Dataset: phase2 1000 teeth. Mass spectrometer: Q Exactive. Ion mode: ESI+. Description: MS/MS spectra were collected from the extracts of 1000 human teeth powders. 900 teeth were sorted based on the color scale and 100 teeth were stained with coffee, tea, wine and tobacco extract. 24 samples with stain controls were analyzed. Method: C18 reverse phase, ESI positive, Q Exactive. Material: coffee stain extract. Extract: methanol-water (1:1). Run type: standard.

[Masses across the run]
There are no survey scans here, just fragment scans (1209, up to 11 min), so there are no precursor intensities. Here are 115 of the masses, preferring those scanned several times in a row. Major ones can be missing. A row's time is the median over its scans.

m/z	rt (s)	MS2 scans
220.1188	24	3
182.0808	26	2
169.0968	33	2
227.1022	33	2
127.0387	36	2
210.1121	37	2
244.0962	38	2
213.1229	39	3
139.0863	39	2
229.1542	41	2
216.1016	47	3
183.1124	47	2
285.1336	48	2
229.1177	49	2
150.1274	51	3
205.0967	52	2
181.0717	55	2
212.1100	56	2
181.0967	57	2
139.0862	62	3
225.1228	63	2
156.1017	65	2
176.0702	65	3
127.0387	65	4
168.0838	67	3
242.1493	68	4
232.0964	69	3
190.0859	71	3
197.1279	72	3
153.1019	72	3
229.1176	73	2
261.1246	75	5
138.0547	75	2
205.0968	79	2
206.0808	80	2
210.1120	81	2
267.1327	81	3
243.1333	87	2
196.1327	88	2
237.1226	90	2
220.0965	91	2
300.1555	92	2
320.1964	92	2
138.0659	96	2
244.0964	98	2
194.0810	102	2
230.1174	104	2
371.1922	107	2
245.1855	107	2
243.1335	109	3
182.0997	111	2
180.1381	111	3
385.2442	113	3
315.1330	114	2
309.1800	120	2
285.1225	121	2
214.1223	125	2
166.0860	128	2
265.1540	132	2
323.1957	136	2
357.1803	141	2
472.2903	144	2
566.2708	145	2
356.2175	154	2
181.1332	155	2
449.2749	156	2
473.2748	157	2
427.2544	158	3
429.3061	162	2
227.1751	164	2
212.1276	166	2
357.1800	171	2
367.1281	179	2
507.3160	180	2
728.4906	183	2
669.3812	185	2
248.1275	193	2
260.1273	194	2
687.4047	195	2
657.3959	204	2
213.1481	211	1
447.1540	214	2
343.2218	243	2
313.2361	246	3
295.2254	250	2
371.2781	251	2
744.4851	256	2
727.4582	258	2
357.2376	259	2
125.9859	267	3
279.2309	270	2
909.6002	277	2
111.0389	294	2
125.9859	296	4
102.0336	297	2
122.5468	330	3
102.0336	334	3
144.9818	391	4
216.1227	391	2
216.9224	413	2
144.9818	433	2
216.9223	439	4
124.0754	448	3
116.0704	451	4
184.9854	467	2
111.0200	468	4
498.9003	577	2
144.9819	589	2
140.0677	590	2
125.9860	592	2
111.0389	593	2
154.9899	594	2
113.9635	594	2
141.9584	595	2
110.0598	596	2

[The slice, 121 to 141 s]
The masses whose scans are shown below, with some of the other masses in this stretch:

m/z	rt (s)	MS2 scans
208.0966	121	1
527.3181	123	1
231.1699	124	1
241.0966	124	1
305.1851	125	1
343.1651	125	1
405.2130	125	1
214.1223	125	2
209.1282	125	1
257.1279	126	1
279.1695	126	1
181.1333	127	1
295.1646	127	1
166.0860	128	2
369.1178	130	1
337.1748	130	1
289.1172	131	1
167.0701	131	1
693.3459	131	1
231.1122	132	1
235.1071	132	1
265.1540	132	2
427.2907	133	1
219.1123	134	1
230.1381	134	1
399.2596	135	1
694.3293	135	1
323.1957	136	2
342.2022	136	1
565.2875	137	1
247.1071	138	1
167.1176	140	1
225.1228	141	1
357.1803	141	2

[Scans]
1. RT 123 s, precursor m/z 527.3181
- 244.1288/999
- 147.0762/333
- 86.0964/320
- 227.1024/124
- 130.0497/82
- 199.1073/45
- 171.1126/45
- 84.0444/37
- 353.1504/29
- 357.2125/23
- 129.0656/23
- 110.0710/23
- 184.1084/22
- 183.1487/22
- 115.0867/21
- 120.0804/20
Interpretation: Tentative composition C24H43N6O7+. Confidence 0.89. Likely class: Polypeptides.
Fragment ions: 244.1288: C10H18N3O4+; 227.1024: C10H15N2O4+; 199.1073: C9H15N2O3+; 171.1126: C8H15N2O2+; 147.0762: C5H11N2O3+; 130.0497: C5H8NO3+; 86.0964: C5H12N+

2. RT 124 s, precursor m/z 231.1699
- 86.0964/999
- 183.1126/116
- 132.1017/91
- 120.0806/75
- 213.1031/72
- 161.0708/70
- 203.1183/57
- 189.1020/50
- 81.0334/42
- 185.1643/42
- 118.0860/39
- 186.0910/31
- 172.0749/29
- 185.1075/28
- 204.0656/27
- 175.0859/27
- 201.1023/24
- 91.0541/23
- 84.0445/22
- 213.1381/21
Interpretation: [M+H]+ of C11H22N2O3; a weak lead is ValylIsoleucine, CCC(C)C(NC(=O)C(N)C(C)C)C(=O)O or something close to it. Confidence 0.58. Likely class: Carboxylic acids and derivatives.
Fragment ions: 185.1643: C10H21N2O+ loss of CH2O2; 183.1126: C9H15N2O2+; 132.1017: C6H14NO2+ loss of C5H9NO; 120.0806: C8H10N+; 86.0964: C5H12N+ loss of C6H11NO3; 81.0334: C5H5O+

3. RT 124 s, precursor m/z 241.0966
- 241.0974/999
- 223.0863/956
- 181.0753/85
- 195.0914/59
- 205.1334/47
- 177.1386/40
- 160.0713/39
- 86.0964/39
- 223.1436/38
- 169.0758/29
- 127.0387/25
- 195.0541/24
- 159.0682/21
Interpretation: Likely formula C14H12N2O2 ([M+H]+, ion C14H13N2O2+). Confidence 0.80.
Fragment ions: 241.0974: C14H13N2O2+ (precursor); 223.0863: C14H11N2O+ loss of H2O; 195.0914: C13H11N2+ loss of CH2O2; 181.0753: C12H9N2+ loss of C2H4O2
Possible structures for C14H12N2O2 [M+H]+ (probability): 0.14 O=C(O)CCc1nccc2c1[nH]c1ccccc12; 0.86 something else

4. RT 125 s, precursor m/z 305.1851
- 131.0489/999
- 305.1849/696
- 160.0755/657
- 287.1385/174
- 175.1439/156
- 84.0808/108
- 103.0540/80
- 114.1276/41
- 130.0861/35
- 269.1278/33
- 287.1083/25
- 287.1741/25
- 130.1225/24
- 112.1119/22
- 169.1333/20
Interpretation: Likely formula C17H24N2O3 ([M+H]+, ion C17H25N2O3+). Confidence 0.96.
Fragment ions: 305.1849: C17H25N2O3+ (precursor); 175.1439: C8H19N2O2+ loss of C9H6O; 160.0755: C10H10NO+ loss of C7H15NO2; 131.0489: C9H7O+ loss of C8H18N2O2; 114.1276: C7H16N+ loss of C10H9NO3; 103.0540: C8H7+; 84.0808: C5H10N+

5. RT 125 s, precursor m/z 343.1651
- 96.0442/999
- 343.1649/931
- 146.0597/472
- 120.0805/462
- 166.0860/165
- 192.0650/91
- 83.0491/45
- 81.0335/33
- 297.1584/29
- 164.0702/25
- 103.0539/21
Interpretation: Likely formula C19H22N2O4 ([M+H]+, ion C19H23N2O4+). Confidence 0.85. Likely class: Carboxylic acids and derivatives.
Fragment ions: 343.1649: C19H23N2O4+ (precursor); 192.0650: C10H10NO3+ loss of C9H13NO; 166.0860: C9H12NO2+ loss of C10H11NO2; 146.0597: C9H8NO+ loss of C10H15NO3; 120.0805: C8H10N+; 96.0442: C5H6NO+; 83.0491: C5H7O+

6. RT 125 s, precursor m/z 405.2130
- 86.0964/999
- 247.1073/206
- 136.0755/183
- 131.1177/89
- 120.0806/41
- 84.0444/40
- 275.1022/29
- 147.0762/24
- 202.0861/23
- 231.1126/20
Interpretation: Likely formula C20H28N4O5 ([M+H]+, ion C20H29N4O5+). Confidence 0.77.
Fragment ions: 247.1073: C13H15N2O3+ loss of C7H14N2O2; 136.0755: C8H10NO+; 131.1177: C6H15N2O+; 120.0806: C8H10N+; 86.0964: C5H12N+; 84.0444: C4H6NO+

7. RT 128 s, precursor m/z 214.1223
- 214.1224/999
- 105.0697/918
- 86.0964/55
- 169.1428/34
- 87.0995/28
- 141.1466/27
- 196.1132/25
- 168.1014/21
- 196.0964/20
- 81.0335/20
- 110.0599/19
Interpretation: The ion is C14H16NO+. Confidence 1.00.
Fragment ions: 214.1224: C14H16NO+ (precursor); 105.0697: C8H9+ loss of C6H7NO

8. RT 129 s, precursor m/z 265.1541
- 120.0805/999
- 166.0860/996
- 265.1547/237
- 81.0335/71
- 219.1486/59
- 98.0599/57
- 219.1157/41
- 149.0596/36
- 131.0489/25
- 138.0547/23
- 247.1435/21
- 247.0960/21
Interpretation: [M+H]+ of C14H20N2O3; a weak lead is 2-(5-aminopentanoylamino)-3-phenylpropanoic acid, NCCCCC(=O)NC(Cc1ccccc1)C(=O)O or something close to it. Confidence 0.51. Likely class: Carboxylic acids and derivatives.
Fragment ions: 265.1547: C14H21N2O3+ (precursor); 219.1486: C13H19N2O+ loss of CH2O2; 166.0860: C9H12NO2+ loss of C5H9NO; 120.0805: C8H10N+ loss of C6H11NO3; 98.0599: C5H8NO+ loss of C9H13NO2; 81.0335: C5H5O+ loss of C9H16N2O2
Possible structures for C14H20N2O3 [M+H]+ (probability): 0.12 2-(5-aminopentanoylamino)-3-phenylpropanoic acid, NCCCCC(=O)NC(Cc1ccccc1)C(=O)O; 0.11 2-(4-aminopentanoylamino)-3-phenylpropanoic acid, CC(N)CCC(=O)NC(Cc1ccccc1)C(=O)O; 0.04 2-[(4-amino-2-methylbutanoyl)amino]-3-phenylpropanoic acid, CC(CCN)C(=O)NC(Cc1ccccc1)C(=O)O; 0.73 something else

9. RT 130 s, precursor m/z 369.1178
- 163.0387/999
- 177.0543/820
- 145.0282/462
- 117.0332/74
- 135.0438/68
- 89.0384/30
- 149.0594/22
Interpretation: Tentatively 3-O-Feruloylquinic acid, COc1cc(C=CC(=O)OC2CC(O)(C(=O)O)CC(O)C2O)ccc1O (C17H20O9, [M+H]+). Confidence 0.69. Likely class: Organooxygen compounds.
Fragment ions: 177.0543: C10H9O3+ loss of C7H12O6; 163.0387: C9H7O3+; 145.0282: C9H5O2+; 135.0438: C8H7O2+; 117.0332: C8H5O+
Possible structures for C17H20O9 [M+H]+ (probability): 0.69 3-O-Feruloylquinic acid, COc1cc(C=CC(=O)OC2CC(O)(C(=O)O)CC(O)C2O)ccc1O; 0.08 COc1ccc(C=CC(=O)OC2CC(O)(C(=O)O)CC(O)C2O)cc1O; 0.04 4-Feruloylquinic acid, COc1cc(C=CC(=O)OC2C(O)CC(O)(C(=O)O)CC2O)ccc1O; 0.19 something else

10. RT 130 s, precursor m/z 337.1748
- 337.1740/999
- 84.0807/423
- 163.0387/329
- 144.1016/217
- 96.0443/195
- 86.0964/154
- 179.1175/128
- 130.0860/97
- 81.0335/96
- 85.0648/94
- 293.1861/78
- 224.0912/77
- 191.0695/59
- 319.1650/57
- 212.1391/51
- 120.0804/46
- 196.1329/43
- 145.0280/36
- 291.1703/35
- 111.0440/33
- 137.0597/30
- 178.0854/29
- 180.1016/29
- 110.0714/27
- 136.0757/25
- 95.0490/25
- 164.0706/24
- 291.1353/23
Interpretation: Likely formula C17H24N2O5 ([M+H]+, ion C17H25N2O5+). Confidence 0.78.
Fragment ions: 337.1740: C17H25N2O5+ (precursor); 319.1650: C17H23N2O4+ loss of H2O; 293.1861: C16H25N2O3+ loss of CO2; 291.1703: C16H23N2O3+ loss of CH2O2; 224.0912: C11H14NO4+ loss of C6H11NO; 196.1329: C11H18NO2+ loss of C6H7NO3; 191.0695: C11H11O3+ loss of C6H14N2O2; 180.1016: C10H14NO2+ loss of C7H11NO3; 179.1175: C10H15N2O+ loss of C7H10O4; 178.0854: C10H12NO2+ loss of C7H13NO3; 164.0706: C9H10NO2+ loss of C8H15NO3; 163.0387: C9H7O3+ loss of C8H18N2O2; 145.0280: C9H5O2+ loss of C8H20N2O3; 144.1016: C7H14NO2+ loss of C10H11NO3; 137.0597: C8H9O2+; 136.0757: C8H10NO+; 130.0860: C6H12NO2+; 120.0804: C8H10N+; 111.0440: C6H7O2+; 96.0443: C5H6NO+; 95.0490: C6H7O+; 86.0964: C5H12N+; 85.0648: C5H9O+; 84.0807: C5H10N+; 81.0335: C5H5O+

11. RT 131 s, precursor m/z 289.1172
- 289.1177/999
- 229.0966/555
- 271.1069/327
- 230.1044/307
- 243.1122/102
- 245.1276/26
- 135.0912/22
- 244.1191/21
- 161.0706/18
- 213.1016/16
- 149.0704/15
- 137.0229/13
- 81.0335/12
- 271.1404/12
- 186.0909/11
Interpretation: Likely formula C15H16N2O4 ([M+H]+, ion C15H17N2O4+). Confidence 0.76.
Fragment ions: 289.1177: C15H17N2O4+ (precursor); 271.1069: C15H15N2O3+ loss of H2O; 245.1276: C14H17N2O2+ loss of CO2; 243.1122: C14H15N2O2+ loss of CH2O2; 230.1044: C13H14N2O2+•; 229.0966: C13H13N2O2+ loss of C2H4O2

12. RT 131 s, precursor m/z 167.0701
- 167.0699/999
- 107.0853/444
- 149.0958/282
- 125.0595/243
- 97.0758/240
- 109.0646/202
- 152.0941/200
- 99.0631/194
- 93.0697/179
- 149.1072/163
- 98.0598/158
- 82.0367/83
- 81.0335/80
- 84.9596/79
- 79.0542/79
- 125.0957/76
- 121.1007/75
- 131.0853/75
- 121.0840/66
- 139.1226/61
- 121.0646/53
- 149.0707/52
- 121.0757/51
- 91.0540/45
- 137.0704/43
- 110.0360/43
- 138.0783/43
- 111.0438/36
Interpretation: Likely formula C9H10O3 ([M+H]+, ion C9H11O3+).

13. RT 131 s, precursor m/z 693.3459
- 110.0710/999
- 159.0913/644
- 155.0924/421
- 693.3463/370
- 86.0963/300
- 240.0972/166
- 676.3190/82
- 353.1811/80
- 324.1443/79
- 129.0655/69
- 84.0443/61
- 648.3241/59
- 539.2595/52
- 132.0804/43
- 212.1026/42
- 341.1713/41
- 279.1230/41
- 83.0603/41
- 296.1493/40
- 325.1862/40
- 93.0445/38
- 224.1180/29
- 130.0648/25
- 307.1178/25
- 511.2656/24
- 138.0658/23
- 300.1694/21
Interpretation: Tentative composition C33H45N10O7+. Confidence 0.53.
Fragment ions: 693.3463: C33H45N10O7+ (precursor); 676.3190: C33H42N9O7+ loss of NH3; 648.3241: C32H42N9O6+ loss of CH3NO; 539.2595: C27H35N6O6+ loss of C6H10N4O; 353.1811: C16H25N4O5+; 325.1862: C15H25N4O4+; 240.0972: C10H14N3O4+; 212.1026: C9H14N3O3+; 159.0913: C10H11N2+; 155.0924: C6H11N4O+; 132.0804: C9H10N+; 129.0655: C5H9N2O2+; 110.0710: C5H8N3+; 86.0963: C5H12N+; 84.0443: C4H6NO+; 83.0603: C4H7N2+

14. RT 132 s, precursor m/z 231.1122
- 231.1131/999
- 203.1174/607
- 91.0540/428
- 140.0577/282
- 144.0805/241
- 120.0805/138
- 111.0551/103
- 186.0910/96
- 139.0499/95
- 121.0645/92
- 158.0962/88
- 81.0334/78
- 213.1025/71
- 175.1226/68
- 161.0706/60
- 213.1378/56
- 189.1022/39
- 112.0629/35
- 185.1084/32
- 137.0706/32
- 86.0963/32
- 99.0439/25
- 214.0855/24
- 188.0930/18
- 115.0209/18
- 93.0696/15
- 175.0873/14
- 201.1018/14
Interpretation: The ion is C13H15N2O2+. Confidence 1.00.
Fragment ions: 231.1131: C13H15N2O2+ (precursor); 213.1025: C13H13N2O+ loss of H2O; 203.1174: C12H15N2O+ loss of CO; 189.1022: C11H13N2O+ loss of C2H2O; 186.0910: C12H12NO+ loss of CH3NO; 175.1226: C11H15N2+ loss of C2O2; 161.0706: C9H9N2O+ loss of C4H6O; 158.0962: C11H12N+ loss of C2H3NO2; 144.0805: C10H10N+ loss of C3H5NO2; 140.0577: C6H8N2O2+•; 139.0499: C6H7N2O2+ loss of C7H8; 137.0706: C7H9N2O+ loss of C6H6O; 121.0645: C8H9O+ loss of C5H6N2O; 120.0805: C8H10N+ loss of C5H5NO2; 111.0551: C5H7N2O+ loss of C8H8O; 99.0439: C5H7O2+ loss of C8H8N2; 91.0540: C7H7+ loss of C6H8N2O2; 81.0334: C5H5O+ loss of C8H10N2O

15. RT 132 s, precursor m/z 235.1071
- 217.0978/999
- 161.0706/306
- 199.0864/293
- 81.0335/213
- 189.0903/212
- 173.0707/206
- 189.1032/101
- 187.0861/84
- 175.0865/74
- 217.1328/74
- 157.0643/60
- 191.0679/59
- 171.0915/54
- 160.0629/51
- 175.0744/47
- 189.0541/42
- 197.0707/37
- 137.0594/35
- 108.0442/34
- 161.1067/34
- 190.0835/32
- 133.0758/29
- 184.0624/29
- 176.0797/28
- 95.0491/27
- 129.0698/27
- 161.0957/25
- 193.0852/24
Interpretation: Likely formula C12H14N2O3 ([M+H]+, ion C12H15N2O3+).

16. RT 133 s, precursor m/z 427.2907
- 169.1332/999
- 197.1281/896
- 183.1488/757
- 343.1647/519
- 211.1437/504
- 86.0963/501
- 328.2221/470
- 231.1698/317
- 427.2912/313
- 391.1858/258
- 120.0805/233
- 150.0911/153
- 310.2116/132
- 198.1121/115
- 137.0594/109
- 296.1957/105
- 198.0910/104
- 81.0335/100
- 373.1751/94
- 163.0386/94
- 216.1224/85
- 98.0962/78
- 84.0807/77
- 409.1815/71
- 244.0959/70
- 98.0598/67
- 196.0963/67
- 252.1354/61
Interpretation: Likely formula C21H38N4O5 ([M+H]+, ion C21H39N4O5+). Confidence 1.00.
Fragment ions: 427.2912: C21H39N4O5+ (precursor); 328.2221: C16H30N3O4+ loss of C5H9NO; 310.2116: C16H28N3O3+ loss of C5H11NO2; 296.1957: C15H26N3O3+ loss of C6H13NO2; 231.1698: C11H23N2O3+ loss of C10H16N2O2; 216.1224: C10H18NO4+; 211.1437: C11H19N2O2+; 198.1121: C10H16NO3+; 198.0910: C13H12NO+; 197.1281: C10H17N2O2+; 196.0963: C10H14NO3+; 183.1488: C10H19N2O+; 169.1332: C9H17N2O+; 163.0386: C9H7O3+; 150.0911: C9H12NO+; 137.0594: C8H9O2+; 120.0805: C8H10N+; 98.0962: C6H12N+; 98.0598: C5H8NO+; 86.0963: C5H12N+; 84.0807: C5H10N+; 81.0335: C5H5O+

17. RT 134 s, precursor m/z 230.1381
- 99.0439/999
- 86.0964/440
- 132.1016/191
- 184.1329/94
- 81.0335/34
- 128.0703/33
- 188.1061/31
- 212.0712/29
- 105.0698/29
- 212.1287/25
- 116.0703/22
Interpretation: Likely formula C11H19NO4 ([M+H]+, ion C11H20NO4+). Confidence 0.95. Likely class: Carboxylic acids and derivatives.
Fragment ions: 184.1329: C10H18NO2+ loss of CH2O2; 132.1016: C6H14NO2+ loss of C5H6O2; 99.0439: C5H7O2+ loss of C6H13NO2; 86.0964: C5H12N+ loss of C6H8O4
Possible structures for C11H19NO4 [M+H]+ (probability): 0.23 4-methyl-2-(4-oxopentanoylamino)pentanoic acid, CC(=O)CCC(=O)NC(CC(C)C)C(=O)O; 0.03 3-methyl-2-(4-oxopentanoylamino)pentanoic acid, CCC(C)C(NC(=O)CCC(C)=O)C(=O)O (in silico); 0.74 something else

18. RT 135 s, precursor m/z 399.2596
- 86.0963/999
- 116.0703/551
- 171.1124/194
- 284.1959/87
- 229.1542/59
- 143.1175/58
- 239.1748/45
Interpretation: [M+H]+ of C19H34N4O5; a weak lead is Ile-Gly-Leu-Pro, CCC(C)C(N)C(=O)NCC(=O)NC(CC(C)C)C(=O)N1CCCC1C(=O)O or something close to it. Confidence 0.52.
Fragment ions: 284.1959: C14H26N3O3+ loss of C5H9NO2; 239.1748: C13H23N2O2+ loss of C6H12N2O3; 229.1542: C11H21N2O3+ loss of C8H14N2O2; 171.1124: C8H15N2O2+; 143.1175: C7H15N2O+; 116.0703: C5H10NO2+; 86.0963: C5H12N+

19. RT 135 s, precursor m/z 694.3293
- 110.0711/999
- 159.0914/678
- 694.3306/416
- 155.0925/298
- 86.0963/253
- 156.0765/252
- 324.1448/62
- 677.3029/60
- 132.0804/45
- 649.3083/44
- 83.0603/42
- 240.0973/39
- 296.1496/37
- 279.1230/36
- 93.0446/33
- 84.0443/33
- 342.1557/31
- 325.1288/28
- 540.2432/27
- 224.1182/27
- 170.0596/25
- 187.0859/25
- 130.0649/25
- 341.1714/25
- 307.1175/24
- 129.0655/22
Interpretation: Likely formula C33H43N9O8 ([M+H]+, ion C33H44N9O8+). Confidence 0.99. Likely class: Polypeptides.
Fragment ions: 694.3306: C33H44N9O8+ (precursor); 677.3029: C33H41N8O8+ loss of NH3; 649.3083: C32H41N8O7+ loss of CH3NO; 159.0914: C10H11N2+; 156.0765: C6H10N3O2+; 155.0925: C6H11N4O+; 132.0804: C9H10N+; 110.0711: C5H8N3+; 86.0963: C5H12N+; 83.0603: C4H7N2+

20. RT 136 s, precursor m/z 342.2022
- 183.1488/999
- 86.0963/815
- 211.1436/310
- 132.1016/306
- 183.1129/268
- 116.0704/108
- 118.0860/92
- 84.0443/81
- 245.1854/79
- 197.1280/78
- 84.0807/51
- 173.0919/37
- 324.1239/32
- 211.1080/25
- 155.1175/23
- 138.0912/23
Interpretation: Likely formula C16H27N3O5 ([M+H]+, ion C16H28N3O5+). Confidence 0.84.
Fragment ions: 245.1854: C12H25N2O3+ loss of C4H3NO2; 211.1436: C11H19N2O2+ loss of C5H9NO3; 197.1280: C10H17N2O2+ loss of C6H11NO3; 183.1488: C10H19N2O+ loss of C6H9NO4; 183.1129: C9H15N2O2+ loss of C7H13NO3; 132.1016: C6H14NO2+; 118.0860: C5H12NO2+; 116.0704: C5H10NO2+; 86.0963: C5H12N+; 84.0807: C5H10N+; 84.0443: C4H6NO+

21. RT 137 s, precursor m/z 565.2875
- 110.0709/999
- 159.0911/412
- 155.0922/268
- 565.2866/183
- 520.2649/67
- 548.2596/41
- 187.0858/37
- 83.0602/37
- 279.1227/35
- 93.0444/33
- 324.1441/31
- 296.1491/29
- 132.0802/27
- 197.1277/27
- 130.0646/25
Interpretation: Likely formula C28H36N8O5 ([M+H]+, ion C28H37N8O5+). Confidence 0.93.
Fragment ions: 565.2866: C28H37N8O5+ (precursor); 548.2596: C28H34N7O5+ loss of NH3; 520.2649: C27H34N7O4+ loss of CH3NO; 159.0911: C10H11N2+; 155.0922: C6H11N4O+; 110.0709: C5H8N3+
Possible structures for C28H36N8O5 [M+H]+ (probability): 0.06 CC(C)CC(NC(=O)C1CCC(=O)N1)C(=O)NC(Cc1c[nH]c2ccccc12)C(=O)NC(Cc1cnc[nH]1)C(N)=O (in silico); 0.06 CCC(C)C(NC(=O)C1CCC(=O)N1)C(=O)NC(Cc1c[nH]c2ccccc12)C(=O)NC(Cc1cnc[nH]1)C(N)=O (in silico); 0.88 something else

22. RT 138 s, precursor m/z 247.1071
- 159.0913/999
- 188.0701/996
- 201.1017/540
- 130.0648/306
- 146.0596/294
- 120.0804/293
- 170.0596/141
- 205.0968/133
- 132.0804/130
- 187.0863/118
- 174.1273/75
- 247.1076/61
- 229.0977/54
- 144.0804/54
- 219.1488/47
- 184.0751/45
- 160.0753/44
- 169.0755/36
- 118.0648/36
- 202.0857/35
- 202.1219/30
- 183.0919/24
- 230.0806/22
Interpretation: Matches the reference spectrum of N-Acetyltryptophan. Formula C13H14N2O3, ion [M+H]+, structure CC(O)=NC(Cc1c[nH]c2ccccc12)C(=O)O. Belongs to Organic acids and derivatives > Carboxylic acids and derivatives.
Fragment ions: 247.1076: C13H15N2O3+ (precursor); 230.0806: C13H12NO3+ loss of NH3; 229.0977: C13H13N2O2+ loss of H2O; 205.0968: C11H13N2O2+ loss of C2H2O; 201.1017: C12H13N2O+ loss of CH2O2; 188.0701: C11H10NO2+ (*C(Cc1c[nH]c2ccccc12)C(=O)O); 187.0863: C11H11N2O+ loss of C2H4O2; 184.0751: C12H10NO+ loss of CH5NO2; 183.0919: C12H11N2+ loss of CH2O2 + H2O; 170.0596: C11H8NO+ loss of C2H7NO2; 169.0755: C11H9N2+ loss of C2H6O3; 160.0753: C10H10NO+ loss of C3H5NO2; 159.0913: C10H11N2+ tryptophan immonium; 146.0596: C9H8NO+ loss of C4H7NO2; 144.0804: C10H10N+ loss of C3H5NO3; 132.0804: C9H10N+ (*Cc1c[nH]c2ccccc12); 130.0648: C9H8N+ indolylmethyl (quinolinium); 118.0648: C8H8N+ (*c1c[nH]c2ccccc12)

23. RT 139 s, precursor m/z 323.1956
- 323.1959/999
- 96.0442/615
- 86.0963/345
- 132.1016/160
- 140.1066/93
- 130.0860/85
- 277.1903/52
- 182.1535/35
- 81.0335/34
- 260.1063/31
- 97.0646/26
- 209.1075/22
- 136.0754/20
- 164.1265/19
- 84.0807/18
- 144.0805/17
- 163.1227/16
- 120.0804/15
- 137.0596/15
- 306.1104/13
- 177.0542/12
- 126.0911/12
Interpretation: The ion is C17H27N2O4+. Confidence 0.98. Likely class: Carboxylic acids and derivatives.
Fragment ions: 323.1959: C17H27N2O4+ (precursor); 277.1903: C16H25N2O2+ loss of CH2O2; 182.1535: C11H20NO+ loss of C6H7NO3; 140.1066: C8H14NO+ loss of C9H13NO3; 132.1016: C6H14NO2+ loss of C11H13NO2; 130.0860: C6H12NO2+ loss of C11H15NO2; 97.0646: C6H9O+; 96.0442: C5H6NO+; 86.0963: C5H12N+; 81.0335: C5H5O+

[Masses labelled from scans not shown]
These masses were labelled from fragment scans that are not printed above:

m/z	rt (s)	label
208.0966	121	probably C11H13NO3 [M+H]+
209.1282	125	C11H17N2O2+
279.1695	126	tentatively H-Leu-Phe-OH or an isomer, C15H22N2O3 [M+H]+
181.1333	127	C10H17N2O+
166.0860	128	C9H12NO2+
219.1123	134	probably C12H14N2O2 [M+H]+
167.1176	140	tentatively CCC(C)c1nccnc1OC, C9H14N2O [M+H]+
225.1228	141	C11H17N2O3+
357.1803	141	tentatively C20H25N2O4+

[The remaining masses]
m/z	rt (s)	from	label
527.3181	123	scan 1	tentatively C24H43N6O7+
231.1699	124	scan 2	tentatively ValylIsoleucine or an isomer, C11H22N2O3 [M+H]+
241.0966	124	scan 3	probably C14H12N2O2 [M+H]+
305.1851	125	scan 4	probably C17H24N2O3 [M+H]+
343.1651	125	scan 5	probably C19H22N2O4 [M+H]+
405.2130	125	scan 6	probably C20H28N4O5 [M+H]+
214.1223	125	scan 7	C14H16NO+
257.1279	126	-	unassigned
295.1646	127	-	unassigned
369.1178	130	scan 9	tentatively 3-O-Feruloylquinic acid, C17H20O9 [M+H]+
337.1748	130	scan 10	probably C17H24N2O5 [M+H]+
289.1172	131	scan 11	probably C15H16N2O4 [M+H]+
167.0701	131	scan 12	probably C9H10O3 [M+H]+
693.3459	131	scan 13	tentatively C33H45N10O7+
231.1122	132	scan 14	C13H15N2O2+
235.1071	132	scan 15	probably C12H14N2O3 [M+H]+
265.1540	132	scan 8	tentatively 2-(5-aminopentanoylamino)-3-phenylpropanoic acid or an isomer, C14H20N2O3 [M+H]+
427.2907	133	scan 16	probably C21H38N4O5 [M+H]+
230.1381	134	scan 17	probably C11H19NO4 [M+H]+
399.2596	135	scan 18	tentatively Ile-Gly-Leu-Pro or an isomer, C19H34N4O5 [M+H]+
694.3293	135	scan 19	probably C33H43N9O8 [M+H]+
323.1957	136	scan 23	C17H27N2O4+
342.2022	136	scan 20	probably C16H27N3O5 [M+H]+
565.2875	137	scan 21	probably C28H36N8O5 [M+H]+
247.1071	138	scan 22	putatively N-Acetyltryptophan, C13H14N2O3 [M+H]+